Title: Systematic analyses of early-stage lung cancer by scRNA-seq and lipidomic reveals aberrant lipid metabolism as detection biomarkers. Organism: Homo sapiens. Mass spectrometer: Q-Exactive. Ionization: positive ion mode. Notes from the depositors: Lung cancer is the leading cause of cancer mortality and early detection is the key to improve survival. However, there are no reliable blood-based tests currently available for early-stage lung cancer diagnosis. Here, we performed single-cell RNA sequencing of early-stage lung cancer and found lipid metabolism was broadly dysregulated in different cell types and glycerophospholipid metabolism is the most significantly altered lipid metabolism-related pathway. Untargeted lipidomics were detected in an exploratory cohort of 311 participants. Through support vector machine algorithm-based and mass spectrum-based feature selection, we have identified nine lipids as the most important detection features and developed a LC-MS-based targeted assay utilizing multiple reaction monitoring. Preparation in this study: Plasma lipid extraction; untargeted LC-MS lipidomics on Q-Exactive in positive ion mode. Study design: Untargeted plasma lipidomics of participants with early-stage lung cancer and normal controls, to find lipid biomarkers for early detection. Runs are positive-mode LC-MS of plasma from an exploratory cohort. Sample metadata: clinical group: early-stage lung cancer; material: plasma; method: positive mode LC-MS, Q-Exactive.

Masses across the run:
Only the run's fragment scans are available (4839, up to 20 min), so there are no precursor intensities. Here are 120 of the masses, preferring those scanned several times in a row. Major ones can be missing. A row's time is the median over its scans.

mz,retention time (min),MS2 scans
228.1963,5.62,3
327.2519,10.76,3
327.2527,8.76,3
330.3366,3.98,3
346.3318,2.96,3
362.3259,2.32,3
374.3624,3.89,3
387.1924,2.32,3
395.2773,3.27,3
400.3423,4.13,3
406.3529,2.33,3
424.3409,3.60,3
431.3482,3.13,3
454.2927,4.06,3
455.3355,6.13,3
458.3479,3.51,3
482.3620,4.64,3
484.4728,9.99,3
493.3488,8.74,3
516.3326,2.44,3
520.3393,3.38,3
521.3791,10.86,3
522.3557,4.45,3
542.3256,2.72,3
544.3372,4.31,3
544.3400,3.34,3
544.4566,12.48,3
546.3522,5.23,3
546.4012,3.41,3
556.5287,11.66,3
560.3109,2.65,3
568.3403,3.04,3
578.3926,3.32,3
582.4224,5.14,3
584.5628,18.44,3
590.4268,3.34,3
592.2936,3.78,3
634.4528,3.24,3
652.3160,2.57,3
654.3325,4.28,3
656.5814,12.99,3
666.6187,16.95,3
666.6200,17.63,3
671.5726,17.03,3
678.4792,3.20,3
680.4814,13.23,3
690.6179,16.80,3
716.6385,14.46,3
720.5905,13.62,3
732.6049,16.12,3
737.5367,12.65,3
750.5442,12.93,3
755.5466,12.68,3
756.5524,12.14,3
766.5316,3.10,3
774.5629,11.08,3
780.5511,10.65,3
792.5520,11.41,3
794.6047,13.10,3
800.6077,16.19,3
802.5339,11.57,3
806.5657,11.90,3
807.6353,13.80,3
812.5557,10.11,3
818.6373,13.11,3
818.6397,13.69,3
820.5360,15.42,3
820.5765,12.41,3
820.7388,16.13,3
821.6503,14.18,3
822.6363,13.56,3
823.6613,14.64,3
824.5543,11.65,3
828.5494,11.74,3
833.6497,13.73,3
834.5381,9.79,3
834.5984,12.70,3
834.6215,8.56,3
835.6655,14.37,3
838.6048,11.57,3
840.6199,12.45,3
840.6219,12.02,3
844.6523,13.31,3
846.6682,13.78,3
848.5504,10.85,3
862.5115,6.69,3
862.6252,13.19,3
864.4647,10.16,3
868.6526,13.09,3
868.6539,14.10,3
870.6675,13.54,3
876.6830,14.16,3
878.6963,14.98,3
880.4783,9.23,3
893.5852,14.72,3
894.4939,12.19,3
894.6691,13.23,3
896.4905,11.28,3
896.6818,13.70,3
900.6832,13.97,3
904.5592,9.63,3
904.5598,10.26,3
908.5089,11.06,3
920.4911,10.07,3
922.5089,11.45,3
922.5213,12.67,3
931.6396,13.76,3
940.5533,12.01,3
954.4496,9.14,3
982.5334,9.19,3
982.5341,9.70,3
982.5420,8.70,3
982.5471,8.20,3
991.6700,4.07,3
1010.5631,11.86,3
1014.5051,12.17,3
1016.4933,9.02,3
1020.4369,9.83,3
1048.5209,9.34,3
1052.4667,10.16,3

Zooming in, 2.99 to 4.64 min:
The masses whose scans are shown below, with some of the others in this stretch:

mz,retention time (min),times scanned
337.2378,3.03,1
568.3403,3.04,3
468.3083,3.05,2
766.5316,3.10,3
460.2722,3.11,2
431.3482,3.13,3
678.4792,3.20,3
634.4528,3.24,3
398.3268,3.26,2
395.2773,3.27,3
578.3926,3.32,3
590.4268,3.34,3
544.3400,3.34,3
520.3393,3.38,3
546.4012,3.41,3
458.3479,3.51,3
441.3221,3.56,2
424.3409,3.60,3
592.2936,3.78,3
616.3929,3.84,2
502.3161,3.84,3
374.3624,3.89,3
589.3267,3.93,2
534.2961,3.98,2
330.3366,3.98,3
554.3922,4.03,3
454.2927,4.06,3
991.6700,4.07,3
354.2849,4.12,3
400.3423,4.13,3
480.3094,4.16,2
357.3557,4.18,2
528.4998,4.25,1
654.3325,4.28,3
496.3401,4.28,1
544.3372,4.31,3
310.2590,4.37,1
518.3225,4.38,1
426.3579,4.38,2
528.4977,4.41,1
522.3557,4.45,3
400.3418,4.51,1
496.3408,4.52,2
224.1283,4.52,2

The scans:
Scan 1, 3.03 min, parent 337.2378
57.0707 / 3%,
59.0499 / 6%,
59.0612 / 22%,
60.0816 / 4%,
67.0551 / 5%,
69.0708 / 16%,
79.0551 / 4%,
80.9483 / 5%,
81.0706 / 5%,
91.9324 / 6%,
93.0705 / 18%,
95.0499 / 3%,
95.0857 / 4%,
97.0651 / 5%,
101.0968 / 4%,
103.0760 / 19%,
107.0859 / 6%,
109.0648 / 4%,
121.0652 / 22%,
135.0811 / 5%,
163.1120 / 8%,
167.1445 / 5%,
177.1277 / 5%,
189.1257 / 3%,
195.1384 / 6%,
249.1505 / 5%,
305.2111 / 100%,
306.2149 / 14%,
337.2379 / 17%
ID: C20H33O4+; most likely C20H32O4 as [M+H]+. No structure assigned.
Assigned peaks:
59.0499: C3H7O+
67.0551: C5H7+
69.0708: C5H9+
79.0551: C6H7+
81.0706: C6H9+
93.0705: C7H9+
97.0651: C6H9O+
103.0760: C5H11O2+
107.0859: C8H11+
109.0648: C7H9O+
121.0652: C8H9O+
135.0811: C9H11O+
163.1120: C11H15O+
167.1445: C11H19O+
177.1277: C12H17O+
195.1384: C12H19O2+
249.1505: C15H21O3+ (C5H12O lost)
305.2111: C19H29O3+ (CH4O lost)
337.2379: C20H33O4+ precursor

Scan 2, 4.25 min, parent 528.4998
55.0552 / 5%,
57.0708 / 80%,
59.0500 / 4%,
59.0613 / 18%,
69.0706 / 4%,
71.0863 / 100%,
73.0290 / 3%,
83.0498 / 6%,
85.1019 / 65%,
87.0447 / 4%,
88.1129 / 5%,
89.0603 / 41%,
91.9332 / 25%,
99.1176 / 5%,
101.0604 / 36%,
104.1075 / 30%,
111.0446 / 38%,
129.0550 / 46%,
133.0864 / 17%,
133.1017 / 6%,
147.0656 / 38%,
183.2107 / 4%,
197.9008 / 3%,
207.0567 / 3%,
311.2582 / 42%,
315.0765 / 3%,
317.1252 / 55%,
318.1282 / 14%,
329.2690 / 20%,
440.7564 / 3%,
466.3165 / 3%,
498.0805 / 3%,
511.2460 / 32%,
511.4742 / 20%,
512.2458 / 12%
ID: Ion formula C32H66NO4+; adduct and structure open.
Assigned peaks:
55.0552: C4H7+
57.0708: C4H9+
71.0863: C5H11+
83.0498: C5H7O+
85.1019: C6H13+
99.1176: C7H15+
101.0604: C5H9O2+
111.0446: C6H7O2+
129.0550: C6H9O3+
133.1017: C10H13+
147.0656: C6H11O4+
329.2690: C19H37O4+
511.4742: C32H63O4+ (NH3 lost)

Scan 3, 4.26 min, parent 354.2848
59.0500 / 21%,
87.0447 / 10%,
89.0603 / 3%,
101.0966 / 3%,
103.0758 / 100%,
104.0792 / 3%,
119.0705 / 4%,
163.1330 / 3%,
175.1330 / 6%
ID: C17H40NO6+; most likely C17H36O6 as [M+NH4]+. No structure assigned. Likely class: Organooxygen compounds.
Structure candidates for C17H36O6 [M+NH4]+, most likely first:
CCCCOCCOCCOCOCCOCCOCCCC 0.42
something else 0.58
Assigned peaks:
59.0500: C3H7O+
87.0447: C4H7O2+
103.0758: C5H11O2+
175.1330: C9H19O3+

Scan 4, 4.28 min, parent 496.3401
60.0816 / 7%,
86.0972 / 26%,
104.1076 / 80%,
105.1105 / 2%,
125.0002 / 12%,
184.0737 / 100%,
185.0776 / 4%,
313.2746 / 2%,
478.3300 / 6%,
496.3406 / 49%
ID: Level 3: LPC 16:0 | C24H50NO7P | [M+H]+.
Assigned peaks:
60.0816: C3H10N+
86.0972: C5H12N+
104.1076: C5H14NO+
125.0002: C2H6O4P+
184.0737: C5H15NO4P+
478.3300: C24H49NO6P+ (H2O lost)
496.3406: C24H51NO7P+ precursor

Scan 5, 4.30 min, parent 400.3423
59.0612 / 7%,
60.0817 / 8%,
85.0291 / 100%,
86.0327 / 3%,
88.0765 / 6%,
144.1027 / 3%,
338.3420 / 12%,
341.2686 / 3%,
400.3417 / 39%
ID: Ion formula C23H46NO4+; adduct and structure open.
Assigned peaks:
60.0817: C3H10N+
85.0291: C4H5O2+
88.0765: C4H10NO+
338.3420: C22H44NO+ (CH2O3 lost)
400.3417: C23H46NO4+ precursor

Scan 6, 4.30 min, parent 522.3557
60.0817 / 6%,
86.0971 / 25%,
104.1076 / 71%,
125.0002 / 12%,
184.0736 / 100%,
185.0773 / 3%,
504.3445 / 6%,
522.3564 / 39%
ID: Lipid: LPC 18:1 (C26H52NO7P, [M+H]+).
Assigned peaks:
60.0817: C3H10N+
86.0971: C5H12N+
104.1076: C5H14NO+
125.0002: C2H6O4P+
184.0736: C5H15NO4P+
504.3445: C26H51NO6P+ (H2O lost)
522.3564: C26H53NO7P+ precursor

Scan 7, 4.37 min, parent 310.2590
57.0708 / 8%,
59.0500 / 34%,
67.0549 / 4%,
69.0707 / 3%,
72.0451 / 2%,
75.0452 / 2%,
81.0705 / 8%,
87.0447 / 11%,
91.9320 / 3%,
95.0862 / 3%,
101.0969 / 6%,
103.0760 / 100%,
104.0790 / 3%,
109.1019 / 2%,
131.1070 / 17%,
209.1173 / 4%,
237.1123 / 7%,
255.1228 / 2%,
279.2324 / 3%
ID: C15H36NO5+; most likely C15H32O5 as [M+NH4]+. No structure assigned.
Structure candidates for C15H32O5 [M+NH4]+, most likely first:
CCCCOCCOCCOCOCCOCCCC (in silico) 0.19
something else 0.81
Assigned peaks:
57.0708: C4H9+
59.0500: C3H7O+
81.0705: C6H9+
87.0447: C4H7O2+
101.0969: C6H13O+
103.0760: C5H11O2+
131.1070: C7H15O2+

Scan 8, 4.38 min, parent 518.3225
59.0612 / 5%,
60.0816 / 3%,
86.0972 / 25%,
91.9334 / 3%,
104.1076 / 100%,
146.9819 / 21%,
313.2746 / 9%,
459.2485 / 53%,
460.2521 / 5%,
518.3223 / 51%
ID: Lipid LPC 16:0 (C24H50NO7P, [M+Na]+), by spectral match.
Assigned peaks:
60.0816: C3H10N+
86.0972: C5H12N+
104.1076: C5H14NO+
146.9819: C2H5NaO4P+
313.2746: C19H37O3+
459.2485: C21H41NaO7P+ (C3H9N lost)
518.3223: C24H50NNaO7P+ precursor

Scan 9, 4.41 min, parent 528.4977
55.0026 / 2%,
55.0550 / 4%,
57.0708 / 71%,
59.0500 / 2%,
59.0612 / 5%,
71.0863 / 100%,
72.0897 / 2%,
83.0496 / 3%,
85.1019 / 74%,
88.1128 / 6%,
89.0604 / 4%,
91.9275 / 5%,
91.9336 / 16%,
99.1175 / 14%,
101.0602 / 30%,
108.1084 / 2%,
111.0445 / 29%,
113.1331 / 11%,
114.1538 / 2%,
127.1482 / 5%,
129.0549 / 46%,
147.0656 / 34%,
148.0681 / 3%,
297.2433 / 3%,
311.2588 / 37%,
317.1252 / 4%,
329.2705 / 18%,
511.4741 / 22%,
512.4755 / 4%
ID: Ion formula C32H66NO4+; adduct and structure open. Likely class: Fatty Acyls.
Assigned peaks:
57.0708: C4H9+
71.0863: C5H11+
85.1019: C6H13+
99.1175: C7H15+
101.0602: C5H9O2+
111.0445: C6H7O2+
113.1331: C8H17+
127.1482: C9H19+
129.0549: C6H9O3+
147.0656: C6H11O4+
329.2705: C19H37O4+
511.4741: C32H63O4+ (NH3 lost)

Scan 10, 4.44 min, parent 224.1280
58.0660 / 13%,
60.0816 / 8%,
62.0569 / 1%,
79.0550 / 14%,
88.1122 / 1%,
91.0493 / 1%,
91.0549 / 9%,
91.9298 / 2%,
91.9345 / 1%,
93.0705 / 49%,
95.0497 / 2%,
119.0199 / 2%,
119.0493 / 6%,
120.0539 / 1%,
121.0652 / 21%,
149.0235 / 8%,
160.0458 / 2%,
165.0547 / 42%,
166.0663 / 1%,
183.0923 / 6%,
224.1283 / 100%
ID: Ion formula C12H18NO3+; adduct and structure open.
Structure candidates for C12H18NO3 [M]+, most likely first:
tyrosine betaine, C[N+](C)(C)C(Cc1ccc(O)cc1)C(=O)O 0.10
C[N+](C)(C)CC(OC(=O)O)c1ccccc1 (in silico) 0.05
something else 0.85
Assigned peaks:
58.0660: C3H8N+
60.0816: C3H10N+
79.0550: C6H7+
91.0549: C7H7+
93.0705: C7H9+
95.0497: C6H7O+
119.0493: C8H7O+
121.0652: C8H9O+
165.0547: C9H9O3+ (C3H9N lost)
224.1283: C12H18NO3+ precursor

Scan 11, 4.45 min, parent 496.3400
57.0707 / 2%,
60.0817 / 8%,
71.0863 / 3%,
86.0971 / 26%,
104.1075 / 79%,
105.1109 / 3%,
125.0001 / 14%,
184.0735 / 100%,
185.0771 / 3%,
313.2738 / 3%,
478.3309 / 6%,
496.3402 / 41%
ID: lysophosphatidylcholine; LPC 16:0; C24H50NO7P; [M+H]+.
Assigned peaks:
60.0817: C3H10N+
86.0971: C5H12N+
104.1075: C5H14NO+
125.0001: C2H6O4P+
184.0735: C5H15NO4P+
478.3309: C24H49NO6P+ (H2O lost)
496.3402: C24H51NO7P+ precursor

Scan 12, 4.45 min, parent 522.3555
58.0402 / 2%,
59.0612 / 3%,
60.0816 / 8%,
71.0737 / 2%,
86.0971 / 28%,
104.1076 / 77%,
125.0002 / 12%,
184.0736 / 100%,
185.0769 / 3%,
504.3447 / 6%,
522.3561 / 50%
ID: Lipid: LPC 18:1 (C26H52NO7P, [M+H]+). Double-bond position and branching are not determined.
Assigned peaks:
60.0816: C3H10N+
86.0971: C5H12N+
104.1076: C5H14NO+
125.0002: C2H6O4P+
184.0736: C5H15NO4P+
504.3447: C26H51NO6P+ (H2O lost)
522.3561: C26H53NO7P+ precursor

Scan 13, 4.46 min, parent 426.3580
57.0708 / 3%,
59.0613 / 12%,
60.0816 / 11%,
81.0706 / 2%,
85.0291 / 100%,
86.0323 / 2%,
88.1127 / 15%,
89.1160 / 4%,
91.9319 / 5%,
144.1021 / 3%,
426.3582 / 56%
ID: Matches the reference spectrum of CAR 18:1: C25H47NO4, ion [M+H]+.
Assigned peaks:
57.0708: C4H9+
60.0816: C3H10N+
81.0706: C6H9+
85.0291: C4H5O2+
144.1021: C7H14NO2+
426.3582: C25H48NO4+ precursor

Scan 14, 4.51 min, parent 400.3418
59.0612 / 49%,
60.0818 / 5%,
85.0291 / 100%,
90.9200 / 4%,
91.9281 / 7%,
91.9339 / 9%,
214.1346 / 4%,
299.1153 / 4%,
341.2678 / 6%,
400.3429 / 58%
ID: Fragments are those of a acylcarnitine. Mass fits CAR 16:0, C23H45NO4, as [M+H]+. The spectrum gives chain length, not branching or attachment site.
Assigned peaks:
60.0818: C3H10N+
85.0291: C4H5O2+
400.3429: C23H46NO4+ precursor

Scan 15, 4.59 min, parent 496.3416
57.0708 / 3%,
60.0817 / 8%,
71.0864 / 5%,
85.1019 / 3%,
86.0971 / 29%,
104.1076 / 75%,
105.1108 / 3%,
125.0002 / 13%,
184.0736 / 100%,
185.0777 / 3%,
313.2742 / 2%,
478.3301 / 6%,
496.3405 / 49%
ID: Level 3: LPC 16:0 | C24H50NO7P | [M+H]+. The spectrum gives chain length, not branching or attachment site.
Assigned peaks:
60.0817: C3H10N+
71.0864: C5H11+
86.0971: C5H12N+
104.1076: C5H14NO+
125.0002: C2H6O4P+
184.0736: C5H15NO4P+
478.3301: C24H49NO6P+ (H2O lost)
496.3405: C24H51NO7P+ precursor

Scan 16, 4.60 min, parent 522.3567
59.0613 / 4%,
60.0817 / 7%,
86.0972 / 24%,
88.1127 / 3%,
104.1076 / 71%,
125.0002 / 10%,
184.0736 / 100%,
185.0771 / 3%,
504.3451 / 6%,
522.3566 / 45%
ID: LPC 18:1, C26H52NO7P, [M+H]+; lysophosphatidylcholine by its class-specific fragments.
Assigned peaks:
60.0817: C3H10N+
86.0972: C5H12N+
104.1076: C5H14NO+
125.0002: C2H6O4P+
184.0736: C5H15NO4P+
504.3451: C26H51NO6P+ (H2O lost)
522.3566: C26H53NO7P+ precursor

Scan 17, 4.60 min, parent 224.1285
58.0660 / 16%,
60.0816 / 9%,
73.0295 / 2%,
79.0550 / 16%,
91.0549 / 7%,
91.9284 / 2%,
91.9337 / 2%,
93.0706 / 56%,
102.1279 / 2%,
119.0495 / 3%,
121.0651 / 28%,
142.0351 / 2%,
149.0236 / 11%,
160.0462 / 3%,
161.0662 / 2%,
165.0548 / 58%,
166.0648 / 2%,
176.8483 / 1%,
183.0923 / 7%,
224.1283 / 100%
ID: Ion formula C12H18NO3+; adduct and structure open.
Assigned peaks:
58.0660: C3H8N+
60.0816: C3H10N+
79.0550: C6H7+
91.0549: C7H7+
93.0706: C7H9+
119.0495: C8H7O+
121.0651: C8H9O+
165.0548: C9H9O3+ (C3H9N lost)
224.1283: C12H18NO3+ precursor

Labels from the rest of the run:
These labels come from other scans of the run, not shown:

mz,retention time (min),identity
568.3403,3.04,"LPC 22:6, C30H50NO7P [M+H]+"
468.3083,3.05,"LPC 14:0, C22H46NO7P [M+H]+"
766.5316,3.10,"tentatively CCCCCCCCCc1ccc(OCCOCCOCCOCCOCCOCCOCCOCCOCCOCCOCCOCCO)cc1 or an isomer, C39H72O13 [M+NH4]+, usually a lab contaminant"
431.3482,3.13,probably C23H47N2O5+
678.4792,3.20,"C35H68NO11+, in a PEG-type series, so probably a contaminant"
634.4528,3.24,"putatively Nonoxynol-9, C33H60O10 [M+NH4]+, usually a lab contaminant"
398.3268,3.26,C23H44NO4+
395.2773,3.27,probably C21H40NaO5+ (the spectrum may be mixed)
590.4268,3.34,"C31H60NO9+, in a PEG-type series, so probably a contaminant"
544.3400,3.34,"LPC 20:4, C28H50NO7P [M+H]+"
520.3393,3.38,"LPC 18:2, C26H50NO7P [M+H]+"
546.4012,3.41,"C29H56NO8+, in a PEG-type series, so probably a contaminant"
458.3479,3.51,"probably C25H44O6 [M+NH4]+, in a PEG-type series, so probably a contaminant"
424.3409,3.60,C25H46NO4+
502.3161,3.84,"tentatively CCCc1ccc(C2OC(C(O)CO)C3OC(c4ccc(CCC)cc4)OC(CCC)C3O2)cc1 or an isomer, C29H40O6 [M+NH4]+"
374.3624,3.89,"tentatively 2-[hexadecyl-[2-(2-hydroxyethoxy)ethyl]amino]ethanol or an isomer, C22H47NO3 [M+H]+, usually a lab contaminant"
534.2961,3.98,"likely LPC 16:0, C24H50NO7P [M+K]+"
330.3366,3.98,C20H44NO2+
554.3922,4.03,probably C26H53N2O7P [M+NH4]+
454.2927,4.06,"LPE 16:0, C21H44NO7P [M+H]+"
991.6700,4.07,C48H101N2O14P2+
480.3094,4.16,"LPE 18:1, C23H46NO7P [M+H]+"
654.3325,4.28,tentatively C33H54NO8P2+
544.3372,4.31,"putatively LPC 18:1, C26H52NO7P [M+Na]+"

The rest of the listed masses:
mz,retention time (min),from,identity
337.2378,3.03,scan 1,probably C20H32O4 [M+H]+
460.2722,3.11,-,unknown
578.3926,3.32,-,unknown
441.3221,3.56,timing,"probably [M+H]+ of the molecule that gives 458.3479 (C25H44O6), in a PEG-type series, so probably a contaminant"
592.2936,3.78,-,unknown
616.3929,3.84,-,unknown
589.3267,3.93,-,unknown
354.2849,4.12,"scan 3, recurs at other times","probably C17H36O6 [M+NH4]+ (perhaps background, or a peak's tail)"
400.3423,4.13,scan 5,C23H46NO4+
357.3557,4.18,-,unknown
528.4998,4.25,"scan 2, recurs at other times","C32H66NO4+ (perhaps background, or a peak's tail)"
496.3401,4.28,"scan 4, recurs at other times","LPC 16:0, C24H50NO7P [M+H]+ (perhaps background, or a peak's tail)"
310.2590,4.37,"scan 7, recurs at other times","probably C15H32O5 [M+NH4]+ (perhaps background, or a peak's tail)"
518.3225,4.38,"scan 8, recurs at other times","putatively LPC 16:0, C24H50NO7P [M+Na]+ (perhaps background, or a peak's tail)"
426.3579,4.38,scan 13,"putatively CAR 18:1, C25H47NO4 [M+H]+"
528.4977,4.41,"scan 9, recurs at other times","C32H66NO4+ (perhaps background, or a peak's tail)"
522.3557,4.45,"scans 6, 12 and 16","LPC 18:1, C26H52NO7P [M+H]+"
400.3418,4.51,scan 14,"CAR 16:0, C23H45NO4 [M+H]+"
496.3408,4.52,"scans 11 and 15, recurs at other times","LPC 16:0, C24H50NO7P [M+H]+ (perhaps background, or a peak's tail)"
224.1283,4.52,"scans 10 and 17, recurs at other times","C12H18NO3+ (perhaps background, or a peak's tail)"

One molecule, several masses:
- At 3.51 min, 2 masses probably come from one molecule, C25H44O6, in a PEG-type series, so probably a contaminant: 458.3479 [M+NH4]+ and 441.3221 [M+H]+.